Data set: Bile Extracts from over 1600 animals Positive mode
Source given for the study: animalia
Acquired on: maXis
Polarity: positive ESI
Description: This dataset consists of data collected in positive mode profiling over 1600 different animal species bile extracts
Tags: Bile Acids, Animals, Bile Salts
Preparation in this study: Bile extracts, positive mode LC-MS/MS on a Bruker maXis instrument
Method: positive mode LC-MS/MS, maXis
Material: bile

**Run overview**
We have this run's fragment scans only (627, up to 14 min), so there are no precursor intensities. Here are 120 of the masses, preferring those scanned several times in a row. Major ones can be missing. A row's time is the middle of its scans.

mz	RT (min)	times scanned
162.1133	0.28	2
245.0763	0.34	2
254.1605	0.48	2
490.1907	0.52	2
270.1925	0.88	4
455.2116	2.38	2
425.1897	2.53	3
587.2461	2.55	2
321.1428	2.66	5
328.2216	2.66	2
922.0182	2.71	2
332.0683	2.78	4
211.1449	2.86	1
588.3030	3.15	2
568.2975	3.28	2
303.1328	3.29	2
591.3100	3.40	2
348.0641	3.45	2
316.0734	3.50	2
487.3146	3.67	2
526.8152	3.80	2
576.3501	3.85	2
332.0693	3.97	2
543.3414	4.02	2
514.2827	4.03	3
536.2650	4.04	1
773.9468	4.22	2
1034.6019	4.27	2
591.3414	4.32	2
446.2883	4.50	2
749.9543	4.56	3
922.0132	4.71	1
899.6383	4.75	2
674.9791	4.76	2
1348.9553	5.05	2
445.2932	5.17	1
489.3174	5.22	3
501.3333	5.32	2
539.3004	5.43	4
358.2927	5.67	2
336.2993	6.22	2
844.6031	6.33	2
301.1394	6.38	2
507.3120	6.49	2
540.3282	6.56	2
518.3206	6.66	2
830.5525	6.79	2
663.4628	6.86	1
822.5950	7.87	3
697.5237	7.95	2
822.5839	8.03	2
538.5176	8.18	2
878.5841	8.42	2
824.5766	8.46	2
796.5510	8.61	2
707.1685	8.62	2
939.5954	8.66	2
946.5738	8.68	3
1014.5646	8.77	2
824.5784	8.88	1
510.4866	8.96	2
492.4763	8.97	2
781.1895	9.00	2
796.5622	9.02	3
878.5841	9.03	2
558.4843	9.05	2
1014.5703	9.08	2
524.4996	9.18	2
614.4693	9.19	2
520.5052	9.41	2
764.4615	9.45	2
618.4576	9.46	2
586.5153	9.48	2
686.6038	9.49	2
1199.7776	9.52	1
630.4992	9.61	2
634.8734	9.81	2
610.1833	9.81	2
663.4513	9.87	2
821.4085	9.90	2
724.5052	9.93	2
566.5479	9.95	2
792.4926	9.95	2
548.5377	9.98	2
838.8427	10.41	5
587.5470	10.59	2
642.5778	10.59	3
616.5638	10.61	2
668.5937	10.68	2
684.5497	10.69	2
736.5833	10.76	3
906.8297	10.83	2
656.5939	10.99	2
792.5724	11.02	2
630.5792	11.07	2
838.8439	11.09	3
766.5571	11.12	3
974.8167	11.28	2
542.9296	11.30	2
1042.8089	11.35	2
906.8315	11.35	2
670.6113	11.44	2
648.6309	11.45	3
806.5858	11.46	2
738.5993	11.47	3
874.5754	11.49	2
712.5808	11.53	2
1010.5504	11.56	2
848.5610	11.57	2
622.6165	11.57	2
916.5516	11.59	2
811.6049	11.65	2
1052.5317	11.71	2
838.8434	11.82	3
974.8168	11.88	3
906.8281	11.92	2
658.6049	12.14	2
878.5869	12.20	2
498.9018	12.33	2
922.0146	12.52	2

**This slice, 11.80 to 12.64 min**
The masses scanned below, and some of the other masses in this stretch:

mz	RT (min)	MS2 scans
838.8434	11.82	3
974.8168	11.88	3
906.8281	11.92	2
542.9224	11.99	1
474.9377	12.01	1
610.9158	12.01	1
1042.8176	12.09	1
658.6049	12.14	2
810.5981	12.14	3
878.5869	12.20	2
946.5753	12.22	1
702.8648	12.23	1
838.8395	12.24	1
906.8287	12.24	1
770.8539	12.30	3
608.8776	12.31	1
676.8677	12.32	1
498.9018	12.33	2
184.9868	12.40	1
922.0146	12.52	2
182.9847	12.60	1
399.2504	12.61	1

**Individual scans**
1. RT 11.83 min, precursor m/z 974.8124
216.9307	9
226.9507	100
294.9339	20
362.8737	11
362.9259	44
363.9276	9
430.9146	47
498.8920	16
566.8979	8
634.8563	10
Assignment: Likely salt cluster ion.

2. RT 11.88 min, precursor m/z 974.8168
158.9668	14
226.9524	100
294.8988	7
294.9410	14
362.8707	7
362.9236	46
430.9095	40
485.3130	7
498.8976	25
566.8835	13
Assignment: Tentative composition C63H108NO6+. A better scan would help confirm this. Much of the strong signal is not assigned to this ion.

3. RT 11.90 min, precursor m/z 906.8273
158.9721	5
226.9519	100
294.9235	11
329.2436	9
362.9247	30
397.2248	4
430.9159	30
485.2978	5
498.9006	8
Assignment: Likely salt cluster ion.

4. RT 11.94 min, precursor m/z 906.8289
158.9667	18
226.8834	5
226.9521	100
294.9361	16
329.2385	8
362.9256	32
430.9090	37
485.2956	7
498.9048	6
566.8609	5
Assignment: Likely salt cluster ion.

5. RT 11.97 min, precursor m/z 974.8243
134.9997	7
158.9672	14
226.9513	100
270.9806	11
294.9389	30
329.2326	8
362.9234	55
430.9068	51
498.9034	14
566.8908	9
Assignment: Tentative composition C63H108NO6+. A better scan would help confirm this. Much of the strong signal is not assigned to this ion.

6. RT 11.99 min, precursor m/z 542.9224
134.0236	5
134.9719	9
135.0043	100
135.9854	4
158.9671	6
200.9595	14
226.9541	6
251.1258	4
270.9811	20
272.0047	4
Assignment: Likely inorganic or metal-containing ion. A better scan would help confirm this.

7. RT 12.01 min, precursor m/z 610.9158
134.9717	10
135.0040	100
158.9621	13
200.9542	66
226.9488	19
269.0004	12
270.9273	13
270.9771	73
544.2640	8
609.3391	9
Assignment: Likely inorganic or metal-containing ion. A better scan would help confirm this.

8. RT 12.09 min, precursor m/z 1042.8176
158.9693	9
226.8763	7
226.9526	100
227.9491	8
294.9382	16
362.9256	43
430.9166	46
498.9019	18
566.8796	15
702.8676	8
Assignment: Probably not a sample metabolite as such: salt cluster ion, C15H11O26F6Na14+.

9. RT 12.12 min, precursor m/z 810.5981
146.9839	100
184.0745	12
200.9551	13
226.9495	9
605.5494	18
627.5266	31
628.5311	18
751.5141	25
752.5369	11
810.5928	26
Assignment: Likely the lipid PC 38:4 (C46H84NO8P, [M+H]+).
Peak formulas, by exact mass:
- m/z 628.5311 C40H70NO4+
- m/z 146.9839 C4H4O4P+

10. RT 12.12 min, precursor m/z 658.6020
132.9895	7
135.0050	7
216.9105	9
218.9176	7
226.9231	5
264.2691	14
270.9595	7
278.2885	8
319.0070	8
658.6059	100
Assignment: Tentative composition C41H81NNaO3+. Another ion of the same compound would help confirm this.

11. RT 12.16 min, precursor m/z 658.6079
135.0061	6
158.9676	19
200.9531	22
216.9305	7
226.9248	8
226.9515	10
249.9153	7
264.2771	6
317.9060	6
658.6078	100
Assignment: Tentative composition C43H80NO3+. A better scan would help confirm this.

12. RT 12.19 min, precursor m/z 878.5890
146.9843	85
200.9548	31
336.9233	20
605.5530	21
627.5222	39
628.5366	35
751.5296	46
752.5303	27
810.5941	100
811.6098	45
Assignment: Tentative composition C47H86NNaO10P+. Another ion of the same compound would help confirm this.
Peak formulas, by exact mass:
- m/z 200.9548 C4H3NaO6P+
- m/z 146.9843 C4H4O4P+

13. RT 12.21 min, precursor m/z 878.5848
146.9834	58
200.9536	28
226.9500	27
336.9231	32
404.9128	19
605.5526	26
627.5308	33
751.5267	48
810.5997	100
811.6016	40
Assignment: Tentative composition C47H86NNaO10P+. Another ion of the same compound would help confirm this.

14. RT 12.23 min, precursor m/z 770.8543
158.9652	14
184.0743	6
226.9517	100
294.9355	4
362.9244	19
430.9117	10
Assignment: Likely salt cluster ion. A better scan would help confirm this.

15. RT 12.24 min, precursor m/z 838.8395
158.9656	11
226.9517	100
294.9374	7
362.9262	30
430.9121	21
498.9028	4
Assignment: Likely salt cluster ion.

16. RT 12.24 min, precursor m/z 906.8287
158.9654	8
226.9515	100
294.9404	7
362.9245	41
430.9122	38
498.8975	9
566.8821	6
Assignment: Likely salt cluster ion.

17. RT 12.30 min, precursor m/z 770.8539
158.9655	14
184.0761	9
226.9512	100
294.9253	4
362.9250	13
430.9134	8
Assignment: Likely salt cluster ion. A better scan would help confirm this.

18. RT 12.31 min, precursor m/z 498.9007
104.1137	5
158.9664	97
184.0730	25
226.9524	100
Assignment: Likely salt cluster ion.

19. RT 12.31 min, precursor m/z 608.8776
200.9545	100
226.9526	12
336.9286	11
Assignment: Likely inorganic or metal-containing ion.

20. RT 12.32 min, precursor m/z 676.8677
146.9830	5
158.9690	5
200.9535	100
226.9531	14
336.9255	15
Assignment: Likely inorganic or metal-containing ion.

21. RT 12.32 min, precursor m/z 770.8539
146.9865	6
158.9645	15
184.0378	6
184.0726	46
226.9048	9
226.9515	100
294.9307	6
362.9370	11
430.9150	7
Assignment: Likely salt cluster ion. A better scan would help confirm this.

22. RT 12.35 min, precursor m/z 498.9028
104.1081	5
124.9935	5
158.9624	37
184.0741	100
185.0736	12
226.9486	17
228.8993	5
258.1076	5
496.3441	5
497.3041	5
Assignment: Likely salt cluster ion. A better scan would help confirm this.

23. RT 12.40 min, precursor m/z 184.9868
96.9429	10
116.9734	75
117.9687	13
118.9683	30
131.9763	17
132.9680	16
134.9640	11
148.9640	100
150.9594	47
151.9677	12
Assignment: Likely inorganic or metal-containing ion.

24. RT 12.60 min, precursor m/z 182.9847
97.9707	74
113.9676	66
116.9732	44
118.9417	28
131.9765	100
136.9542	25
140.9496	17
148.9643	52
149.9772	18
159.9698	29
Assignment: Likely inorganic or metal-containing ion.

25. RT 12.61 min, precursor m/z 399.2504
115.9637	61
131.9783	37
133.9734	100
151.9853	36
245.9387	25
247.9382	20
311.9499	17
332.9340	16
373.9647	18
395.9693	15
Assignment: Tentative composition C18H40O7P+. A better scan would help confirm this. Much of the strong signal is not assigned to this ion.

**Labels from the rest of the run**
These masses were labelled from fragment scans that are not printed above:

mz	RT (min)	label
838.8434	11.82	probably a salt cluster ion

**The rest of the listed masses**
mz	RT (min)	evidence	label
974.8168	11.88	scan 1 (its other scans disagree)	probably a salt cluster ion
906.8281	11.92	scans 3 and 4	probably a salt cluster ion
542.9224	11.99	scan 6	probably an inorganic or metal-containing ion
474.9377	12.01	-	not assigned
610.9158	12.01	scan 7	probably an inorganic or metal-containing ion
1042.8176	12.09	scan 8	probably a salt cluster ion
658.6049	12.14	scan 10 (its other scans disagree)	tentatively C41H81NNaO3+
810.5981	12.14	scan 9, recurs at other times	likely PC 38:4, C46H84NO8P [M+H]+ (perhaps background, or a peak's tail)
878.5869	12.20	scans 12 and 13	tentatively C47H86NNaO10P+
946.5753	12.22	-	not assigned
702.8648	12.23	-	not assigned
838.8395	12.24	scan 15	probably a salt cluster ion
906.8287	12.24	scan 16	probably a salt cluster ion
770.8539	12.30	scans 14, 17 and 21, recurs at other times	probably a salt cluster ion (perhaps background, or a peak's tail)
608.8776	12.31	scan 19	probably an inorganic or metal-containing ion
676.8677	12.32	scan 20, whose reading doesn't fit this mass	not assigned
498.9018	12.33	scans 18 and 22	probably a salt cluster ion
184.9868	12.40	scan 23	probably an inorganic or metal-containing ion
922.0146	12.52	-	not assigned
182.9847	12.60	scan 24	probably an inorganic or metal-containing ion
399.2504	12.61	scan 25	tentatively C18H40O7P+ (the spectrum may be mixed)